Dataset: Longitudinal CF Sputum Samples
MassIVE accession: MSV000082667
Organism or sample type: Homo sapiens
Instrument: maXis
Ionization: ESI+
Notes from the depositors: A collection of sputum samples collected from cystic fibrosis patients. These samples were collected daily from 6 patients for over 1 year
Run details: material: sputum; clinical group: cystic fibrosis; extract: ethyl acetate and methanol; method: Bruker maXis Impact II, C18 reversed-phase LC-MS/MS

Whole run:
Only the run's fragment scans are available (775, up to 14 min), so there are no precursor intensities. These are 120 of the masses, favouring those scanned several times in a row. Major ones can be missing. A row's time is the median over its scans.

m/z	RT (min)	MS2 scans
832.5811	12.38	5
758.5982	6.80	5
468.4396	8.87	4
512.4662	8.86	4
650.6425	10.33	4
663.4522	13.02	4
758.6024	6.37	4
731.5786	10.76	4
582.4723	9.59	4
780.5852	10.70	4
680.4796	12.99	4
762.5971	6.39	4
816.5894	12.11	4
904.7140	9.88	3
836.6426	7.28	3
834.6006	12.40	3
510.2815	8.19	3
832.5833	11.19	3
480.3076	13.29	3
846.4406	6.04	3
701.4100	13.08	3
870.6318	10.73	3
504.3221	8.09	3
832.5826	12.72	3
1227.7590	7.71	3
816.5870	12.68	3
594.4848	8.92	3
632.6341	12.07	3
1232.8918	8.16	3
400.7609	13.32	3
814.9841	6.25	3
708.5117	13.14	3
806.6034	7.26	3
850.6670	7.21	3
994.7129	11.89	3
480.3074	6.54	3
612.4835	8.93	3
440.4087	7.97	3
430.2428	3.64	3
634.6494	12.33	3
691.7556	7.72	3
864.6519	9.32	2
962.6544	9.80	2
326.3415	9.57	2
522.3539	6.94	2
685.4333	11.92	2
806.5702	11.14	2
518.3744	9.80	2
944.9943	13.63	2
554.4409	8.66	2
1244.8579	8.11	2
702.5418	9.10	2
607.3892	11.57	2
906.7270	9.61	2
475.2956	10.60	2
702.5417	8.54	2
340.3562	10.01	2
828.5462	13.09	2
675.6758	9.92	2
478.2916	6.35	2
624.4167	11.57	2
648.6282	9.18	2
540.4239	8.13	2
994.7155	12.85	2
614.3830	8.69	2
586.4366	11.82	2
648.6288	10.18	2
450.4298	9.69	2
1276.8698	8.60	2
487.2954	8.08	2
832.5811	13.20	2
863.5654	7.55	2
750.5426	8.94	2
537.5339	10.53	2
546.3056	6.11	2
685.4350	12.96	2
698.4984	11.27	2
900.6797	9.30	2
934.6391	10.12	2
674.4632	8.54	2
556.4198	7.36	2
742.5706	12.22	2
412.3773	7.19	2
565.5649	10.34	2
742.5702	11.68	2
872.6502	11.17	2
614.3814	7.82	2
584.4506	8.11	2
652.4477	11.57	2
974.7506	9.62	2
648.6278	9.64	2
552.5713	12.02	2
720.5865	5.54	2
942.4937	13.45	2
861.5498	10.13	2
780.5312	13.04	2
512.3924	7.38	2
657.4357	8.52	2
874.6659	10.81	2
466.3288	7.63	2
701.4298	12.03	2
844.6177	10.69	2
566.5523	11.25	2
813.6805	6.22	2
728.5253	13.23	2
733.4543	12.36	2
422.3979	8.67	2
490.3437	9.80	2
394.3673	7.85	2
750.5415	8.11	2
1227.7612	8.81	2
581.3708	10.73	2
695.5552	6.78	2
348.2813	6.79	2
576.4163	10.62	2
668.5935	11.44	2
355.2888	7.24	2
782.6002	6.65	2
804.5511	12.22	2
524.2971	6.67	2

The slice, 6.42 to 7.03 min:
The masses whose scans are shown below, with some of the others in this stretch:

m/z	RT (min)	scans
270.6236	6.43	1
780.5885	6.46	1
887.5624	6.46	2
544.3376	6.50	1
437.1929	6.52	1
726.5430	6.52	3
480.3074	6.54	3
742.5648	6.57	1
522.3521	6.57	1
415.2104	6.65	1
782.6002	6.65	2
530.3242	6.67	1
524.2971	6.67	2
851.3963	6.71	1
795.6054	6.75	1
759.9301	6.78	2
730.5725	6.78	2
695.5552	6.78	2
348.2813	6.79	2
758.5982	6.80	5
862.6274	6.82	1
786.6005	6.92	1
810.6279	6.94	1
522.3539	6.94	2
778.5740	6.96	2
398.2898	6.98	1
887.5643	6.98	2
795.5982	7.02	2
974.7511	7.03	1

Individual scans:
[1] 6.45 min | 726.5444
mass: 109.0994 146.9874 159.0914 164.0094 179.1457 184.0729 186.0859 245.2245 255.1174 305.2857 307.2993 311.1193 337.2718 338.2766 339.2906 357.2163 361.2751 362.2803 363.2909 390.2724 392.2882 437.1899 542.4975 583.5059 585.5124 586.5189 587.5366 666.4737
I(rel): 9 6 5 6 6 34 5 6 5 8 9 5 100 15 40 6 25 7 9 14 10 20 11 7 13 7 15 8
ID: Ion formula C41H77NO7P+; adduct and structure open. Likely class: Glycerophospholipids.
Peak assignments:
587.5366: C39H71O3+ loss of C2H6NO4P
586.5189: C38H68NO3+ loss of C3H9O4P
583.5059: C39H67O3+
392.2882: C20H43NO4P+
390.2724: C20H41NO4P+
357.2163: C19H34O4P+
337.2718: C21H37O3+
307.2993: C21H39O+
305.2857: C21H37O+
255.1174: C20H15+
245.2245: C18H29+
164.0094: C4H7NO4P+
109.0994: C8H13+

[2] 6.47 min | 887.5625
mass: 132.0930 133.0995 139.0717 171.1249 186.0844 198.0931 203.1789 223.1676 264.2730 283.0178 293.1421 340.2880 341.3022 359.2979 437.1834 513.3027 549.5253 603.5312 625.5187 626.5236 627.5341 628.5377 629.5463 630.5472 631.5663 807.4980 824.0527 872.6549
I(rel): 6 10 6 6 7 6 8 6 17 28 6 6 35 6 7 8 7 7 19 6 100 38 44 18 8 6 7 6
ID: Likely the lipid PI 38:4 (C47H83O13P, [M+H]+).
Peak assignments:
807.4980: C41H76O13P+ loss of C6H8
631.5663: C41H75O4+
627.5341: C41H71O4+
603.5312: C39H71O4+
549.5253: C36H69O3+
513.3027: C27H45O9+
341.3022: C21H41O3+
223.1676: C14H23O2+
203.1789: C15H23+
133.0995: C10H13+

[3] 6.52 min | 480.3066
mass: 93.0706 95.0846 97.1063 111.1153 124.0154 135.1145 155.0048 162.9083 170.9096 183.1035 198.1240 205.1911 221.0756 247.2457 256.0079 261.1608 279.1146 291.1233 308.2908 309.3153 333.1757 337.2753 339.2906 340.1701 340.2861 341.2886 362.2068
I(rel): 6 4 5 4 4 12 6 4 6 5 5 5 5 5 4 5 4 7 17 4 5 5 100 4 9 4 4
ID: Lipid: LPE 18:1 (C23H46NO7P, [M+H]+).
Peak assignments:
362.2068: C17H33NO5P+ loss of C6H14O2
340.2861: C20H38NO3+ loss of C3H9O4P
339.2906: C21H39O3+ loss of C2H8NO4P
337.2753: C21H37O3+
309.3153: C21H41O+ loss of C2H6NO6P
198.1240: C7H21NO3P+
124.0154: C2H7NO3P+
111.1153: C8H15+
95.0846: C7H11+
93.0706: C7H9+

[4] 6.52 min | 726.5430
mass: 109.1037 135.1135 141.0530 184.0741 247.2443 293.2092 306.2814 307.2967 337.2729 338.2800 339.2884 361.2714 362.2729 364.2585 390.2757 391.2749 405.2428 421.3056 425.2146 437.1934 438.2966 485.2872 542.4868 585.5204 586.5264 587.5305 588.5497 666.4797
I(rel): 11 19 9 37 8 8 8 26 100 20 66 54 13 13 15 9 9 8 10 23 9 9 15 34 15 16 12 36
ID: Best ion formula, uncertain: C41H77NO7P+. Likely class: Glycerophospholipids.
Peak assignments:
666.4797: C38H69NO6P+ loss of C3H8O
585.5204: C39H69O3+ loss of C2H8NO4P
438.2966: C21H45NO6P+
421.3056: C22H46O5P+
364.2585: C18H39NO4P+
361.2714: C23H37O3+
339.2884: C21H39O3+
338.2800: C17H41NO3P+
337.2729: C21H37O3+
307.2967: C21H39O+
293.2092: C18H29O3+
141.0530: C7H9O3+

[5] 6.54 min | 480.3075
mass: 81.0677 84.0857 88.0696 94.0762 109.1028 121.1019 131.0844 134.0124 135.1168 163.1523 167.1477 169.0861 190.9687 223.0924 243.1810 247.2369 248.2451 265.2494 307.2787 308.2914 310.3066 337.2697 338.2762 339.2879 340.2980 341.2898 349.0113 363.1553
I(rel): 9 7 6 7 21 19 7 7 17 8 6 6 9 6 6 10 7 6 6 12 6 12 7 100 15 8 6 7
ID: [M+H]+ of LPE 18:1, C23H46NO7P (rule-based lipid annotation).
Peak assignments:
339.2879: C21H39O3+ loss of C2H8NO4P
337.2697: C21H37O3+
308.2914: C20H38NO+ loss of C3H9O6P
265.2494: C18H33O+
169.0861: C9H13O3+
135.1168: C10H15+
131.0844: C10H11+
121.1019: C9H13+

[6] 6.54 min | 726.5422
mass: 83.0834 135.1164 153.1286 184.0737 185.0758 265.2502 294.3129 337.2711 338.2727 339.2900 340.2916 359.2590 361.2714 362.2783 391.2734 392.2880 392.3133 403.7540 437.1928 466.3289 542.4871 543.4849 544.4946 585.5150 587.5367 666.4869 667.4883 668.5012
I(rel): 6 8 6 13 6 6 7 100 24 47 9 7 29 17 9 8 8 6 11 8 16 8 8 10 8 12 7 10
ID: Ion formula C41H77NO7P+; adduct and structure open. Likely class: Glycerophospholipids.
Peak assignments:
668.5012: C38H71NO6P+ loss of C3H6O
666.4869: C38H69NO6P+ loss of C3H8O
587.5367: C39H71O3+ loss of C2H6NO4P
466.3289: C23H49NO6P+
392.3133: C24H42NO3+
392.2880: C20H43NO4P+
362.2783: C19H41NO3P+
361.2714: C23H37O3+
359.2590: C23H35O3+
339.2900: C21H39O3+
337.2711: C21H37O3+
294.3129: C20H40N+
265.2502: C18H33O+
135.1164: C10H15+

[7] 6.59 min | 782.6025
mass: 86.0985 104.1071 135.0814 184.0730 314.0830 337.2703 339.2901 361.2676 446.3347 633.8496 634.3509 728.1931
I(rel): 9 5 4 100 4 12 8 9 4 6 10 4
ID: Best ion formula, uncertain: C45H85NO7P+. Likely class: Glycerophospholipids.
Peak assignments:
446.3347: C24H49NO4P+
339.2901: C21H39O3+
337.2703: C21H37O3+
135.0814: C9H11O+
104.1071: C5H14NO+

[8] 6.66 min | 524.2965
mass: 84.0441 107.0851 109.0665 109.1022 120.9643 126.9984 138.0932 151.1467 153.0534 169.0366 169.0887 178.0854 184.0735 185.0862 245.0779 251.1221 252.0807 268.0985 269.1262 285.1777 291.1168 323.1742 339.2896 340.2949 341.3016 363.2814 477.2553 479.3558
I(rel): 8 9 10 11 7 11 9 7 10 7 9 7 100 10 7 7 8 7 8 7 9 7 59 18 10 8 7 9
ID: A weak lead: LPS 18:1, C24H46NO9P, [M+H]+.
Peak assignments:
341.3016: C21H41O3+ loss of C3H6NO6P
339.2896: C21H39O3+ loss of C3H8NO6P
268.0985: C16H14NO3+
178.0854: C10H12NO2+
153.0534: C8H9O3+
151.1467: C11H19+
109.1022: C8H13+
107.0851: C8H11+
84.0441: C4H6NO+

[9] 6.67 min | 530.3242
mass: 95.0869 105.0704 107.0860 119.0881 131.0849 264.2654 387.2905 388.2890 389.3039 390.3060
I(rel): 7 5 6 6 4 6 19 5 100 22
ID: [M+H]+ of LPE 22:4, C27H48NO7P (rule-based lipid annotation).
Peak assignments:
389.3039: C25H41O3+ loss of C2H8NO4P
387.2905: C25H39O3+
264.2654: C18H34N+
131.0849: C10H11+
107.0860: C8H11+
105.0704: C8H9+

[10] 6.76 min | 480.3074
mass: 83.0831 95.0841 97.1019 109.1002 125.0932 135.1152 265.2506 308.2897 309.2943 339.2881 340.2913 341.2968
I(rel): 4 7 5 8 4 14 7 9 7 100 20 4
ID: Level 3: LPE 18:1 | C23H46NO7P | [M+H]+.
Peak assignments:
339.2881: C21H39O3+ loss of C2H8NO4P
265.2506: C18H33O+
135.1152: C10H15+
109.1002: C8H13+
97.1019: C7H13+
95.0841: C7H11+

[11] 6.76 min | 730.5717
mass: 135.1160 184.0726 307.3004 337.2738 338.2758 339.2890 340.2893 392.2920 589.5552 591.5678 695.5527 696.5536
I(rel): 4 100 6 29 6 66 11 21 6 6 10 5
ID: Ion formula C41H81NO7P+; adduct and structure open. Likely class: Glycerophospholipids.
Peak assignments:
591.5678: C39H75O3+ loss of C2H6NO4P
589.5552: C39H73O3+ loss of C2H8NO4P
339.2890: C21H39O3+
337.2738: C21H37O3+
307.3004: C21H39O+
135.1160: C10H15+

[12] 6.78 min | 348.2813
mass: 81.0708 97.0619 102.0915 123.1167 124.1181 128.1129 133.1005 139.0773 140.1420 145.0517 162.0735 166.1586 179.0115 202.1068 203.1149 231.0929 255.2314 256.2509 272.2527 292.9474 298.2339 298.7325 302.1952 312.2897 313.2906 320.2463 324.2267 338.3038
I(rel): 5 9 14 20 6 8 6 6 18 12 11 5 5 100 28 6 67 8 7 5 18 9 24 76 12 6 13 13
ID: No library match. Formula: undetermined. Fragments with one fitting formula: 140.1420 C9H18N+, 123.1167 C9H15+, 81.0708 C6H9+.

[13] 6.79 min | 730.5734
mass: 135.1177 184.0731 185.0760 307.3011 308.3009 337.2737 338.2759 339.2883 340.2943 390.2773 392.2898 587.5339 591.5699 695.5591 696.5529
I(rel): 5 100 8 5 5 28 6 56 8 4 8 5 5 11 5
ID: Ion formula C41H81NO7P+; adduct and structure open. Likely class: Glycerophospholipids.
Peak assignments:
591.5699: C39H75O3+ loss of C2H6NO4P
392.2898: C20H43NO4P+
339.2883: C21H39O3+
337.2737: C21H37O3+
307.3011: C21H39O+
135.1177: C10H15+

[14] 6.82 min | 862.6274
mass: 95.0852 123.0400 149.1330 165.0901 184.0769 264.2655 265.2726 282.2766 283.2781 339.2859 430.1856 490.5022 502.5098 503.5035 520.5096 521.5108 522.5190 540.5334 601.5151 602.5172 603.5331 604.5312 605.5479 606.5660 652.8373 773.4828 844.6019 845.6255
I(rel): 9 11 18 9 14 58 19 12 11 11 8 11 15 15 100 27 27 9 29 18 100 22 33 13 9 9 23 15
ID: Ion C46H88NO13+, likely [M+H]+ of C46H87NO13; structure open. Likely class: Sphingolipids.
Peak assignments:
605.5479: C39H73O4+
604.5312: C38H70NO4+
603.5331: C39H71O4+
540.5334: C34H70NO3+
522.5190: C34H68NO2+
520.5096: C34H66NO2+
430.1856: C23H28NO7+
339.2859: C21H39O3+
282.2766: C18H36NO+
264.2655: C18H34N+
165.0901: C10H13O2+
149.1330: C11H17+
95.0852: C7H11+

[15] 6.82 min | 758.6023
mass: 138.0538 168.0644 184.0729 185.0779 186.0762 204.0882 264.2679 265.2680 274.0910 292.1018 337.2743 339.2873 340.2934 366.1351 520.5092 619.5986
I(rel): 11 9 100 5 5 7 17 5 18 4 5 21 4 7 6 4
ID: Best ion formula, uncertain: C43H85NO7P+. A better scan would help confirm this.
Peak assignments:
619.5986: C41H79O3+ loss of C2H6NO4P
520.5092: C34H66NO2+
339.2873: C21H39O3+
337.2743: C21H37O3+
264.2679: C18H34N+
168.0644: C8H10NO3+
138.0538: C7H8NO2+

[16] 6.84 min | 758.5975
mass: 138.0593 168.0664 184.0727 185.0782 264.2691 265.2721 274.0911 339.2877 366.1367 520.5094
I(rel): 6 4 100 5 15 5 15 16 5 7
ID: Best ion formula, uncertain: C43H85NO7P+.
Peak assignments:
520.5094: C34H66NO2+
339.2877: C21H39O3+
264.2691: C18H34N+
168.0664: C8H10NO3+

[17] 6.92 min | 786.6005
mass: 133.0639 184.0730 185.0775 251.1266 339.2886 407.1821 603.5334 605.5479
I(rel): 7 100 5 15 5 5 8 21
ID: [M+H]+ of PC 36:2, C44H84NO8P (rule-based lipid annotation).
Peak assignments:
605.5479: C39H73O4+ loss of C5H12NO4P
603.5334: C39H71O4+ loss of C5H14NO4P
339.2886: C21H39O3+
251.1266: C14H19O4+
133.0639: C9H9O+

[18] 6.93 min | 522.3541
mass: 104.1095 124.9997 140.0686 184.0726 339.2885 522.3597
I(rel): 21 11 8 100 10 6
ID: Ion formula C26H53NO7P+; adduct and structure open. Likely class: Glycerophospholipids.
Peak assignments:
522.3597: C26H53NO7P+ (precursor)
339.2885: C21H39O3+ loss of C5H14NO4P
124.9997: C2H6O4P+

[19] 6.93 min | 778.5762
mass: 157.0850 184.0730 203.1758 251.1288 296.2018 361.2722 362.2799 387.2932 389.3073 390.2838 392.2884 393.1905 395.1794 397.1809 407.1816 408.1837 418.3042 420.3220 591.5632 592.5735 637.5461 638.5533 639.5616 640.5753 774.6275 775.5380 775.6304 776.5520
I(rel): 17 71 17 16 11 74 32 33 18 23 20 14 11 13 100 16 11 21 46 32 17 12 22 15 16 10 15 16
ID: Best ion formula, uncertain: C45H81NO7P+. Likely class: Glycerophospholipids.
Peak assignments:
418.3042: C22H45NO4P+
392.2884: C20H43NO4P+
361.2722: C23H37O3+
296.2018: C20H26NO+
251.1288: C14H19O4+
157.0850: C8H13O3+

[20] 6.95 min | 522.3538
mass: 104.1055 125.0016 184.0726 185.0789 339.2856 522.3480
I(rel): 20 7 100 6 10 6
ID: lysophosphatidylcholine; LPC 18:1; C26H52NO7P; [M+H]+.
Peak assignments:
522.3480: C26H53NO7P+ (precursor)
339.2856: C21H39O3+ loss of C5H14NO4P
104.1055: C5H14NO+

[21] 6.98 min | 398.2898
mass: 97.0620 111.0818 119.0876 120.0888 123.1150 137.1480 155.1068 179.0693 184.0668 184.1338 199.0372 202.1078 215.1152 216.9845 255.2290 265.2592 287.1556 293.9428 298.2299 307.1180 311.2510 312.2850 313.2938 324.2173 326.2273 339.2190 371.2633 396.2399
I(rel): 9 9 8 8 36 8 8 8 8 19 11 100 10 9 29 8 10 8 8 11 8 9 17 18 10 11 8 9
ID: Best ion formula, uncertain: C22H40NO5+.
Peak assignments:
324.2173: C18H30NO4+ loss of C4H10O
255.2290: C16H31O2+ loss of C6H9NO3
202.1078: C9H16NO4+ loss of C13H24O
184.1338: C10H18NO2+
179.0693: C10H11O3+
155.1068: C9H15O2+
123.1150: C9H15+

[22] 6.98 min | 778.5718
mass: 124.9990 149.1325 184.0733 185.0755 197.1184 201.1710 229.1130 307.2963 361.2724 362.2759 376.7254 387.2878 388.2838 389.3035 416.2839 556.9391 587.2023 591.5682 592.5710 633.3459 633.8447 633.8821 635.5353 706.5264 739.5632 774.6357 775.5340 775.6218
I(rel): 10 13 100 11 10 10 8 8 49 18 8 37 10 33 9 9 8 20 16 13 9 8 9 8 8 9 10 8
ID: Best ion formula, uncertain: C45H81NO7P+. Likely class: Glycerophospholipids.
Peak assignments:
739.5632: C43H80O7P+ loss of C2HN
706.5264: C45H73NO3P+
591.5682: C39H75O3+ loss of C6H6NO4P
389.3035: C25H41O3+
388.2838: C24H38NO3+
387.2878: C25H39O3+
361.2724: C23H37O3+
307.2963: C21H39O+
197.1184: C11H17O3+
149.1325: C11H17+
124.9990: C2H6O4P+

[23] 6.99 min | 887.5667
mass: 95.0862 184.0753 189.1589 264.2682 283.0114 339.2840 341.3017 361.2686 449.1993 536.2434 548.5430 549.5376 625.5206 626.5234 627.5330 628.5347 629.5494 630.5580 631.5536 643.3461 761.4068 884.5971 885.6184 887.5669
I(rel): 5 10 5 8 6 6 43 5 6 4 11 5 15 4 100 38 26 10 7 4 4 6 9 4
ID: A weak lead: PI 38:4, C47H83O13P, [M+H]+.
Peak assignments:
887.5669: C47H84O13P+ (precursor)
643.3461: C29H56O13P+
629.5494: C41H73O4+
627.5330: C41H71O4+
549.5376: C40H69+
341.3017: C21H41O3+
95.0862: C7H11+

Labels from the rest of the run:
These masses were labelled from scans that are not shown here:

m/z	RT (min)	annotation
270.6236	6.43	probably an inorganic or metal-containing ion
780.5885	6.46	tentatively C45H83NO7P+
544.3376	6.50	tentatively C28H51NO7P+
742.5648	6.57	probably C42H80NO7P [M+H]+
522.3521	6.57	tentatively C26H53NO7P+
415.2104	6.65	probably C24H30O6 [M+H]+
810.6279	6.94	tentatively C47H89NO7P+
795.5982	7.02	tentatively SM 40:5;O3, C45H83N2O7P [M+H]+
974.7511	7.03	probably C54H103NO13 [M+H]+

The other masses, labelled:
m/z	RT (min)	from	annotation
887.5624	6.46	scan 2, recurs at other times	likely PI 38:4, C47H83O13P [M+H]+ (perhaps background, or a peak's tail)
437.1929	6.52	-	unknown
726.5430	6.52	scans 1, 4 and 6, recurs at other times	C41H77NO7P+ (perhaps background, or a peak's tail)
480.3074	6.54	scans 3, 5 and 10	LPE 18:1, C23H46NO7P [M+H]+
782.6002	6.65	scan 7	tentatively C45H85NO7P+
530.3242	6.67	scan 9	LPE 22:4, C27H48NO7P [M+H]+
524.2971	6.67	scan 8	tentatively LPS 18:1, C24H46NO9P [M+H]+
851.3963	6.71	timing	probably [2M+Na]+ of the molecule that gives 415.2104 (C24H30O6)
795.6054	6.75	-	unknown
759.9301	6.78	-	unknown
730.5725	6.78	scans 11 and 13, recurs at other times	C41H81NO7P+ (perhaps background, or a peak's tail)
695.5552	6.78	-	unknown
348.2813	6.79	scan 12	unknown
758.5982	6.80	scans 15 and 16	tentatively C43H85NO7P+
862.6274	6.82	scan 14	probably C46H87NO13 [M+H]+
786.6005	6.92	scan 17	PC 36:2, C44H84NO8P [M+H]+
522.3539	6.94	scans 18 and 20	LPC 18:1, C26H52NO7P [M+H]+
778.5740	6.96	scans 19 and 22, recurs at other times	tentatively C45H81NO7P+ (perhaps background, or a peak's tail)
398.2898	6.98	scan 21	tentatively C22H40NO5+
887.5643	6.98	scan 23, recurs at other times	tentatively PI 38:4, C47H83O13P [M+H]+ (perhaps background, or a peak's tail)

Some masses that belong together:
- At 6.65 min, 2 masses probably come from one molecule, C24H30O6: 415.2104 [M+H]+ and 851.3963 [2M+Na]+.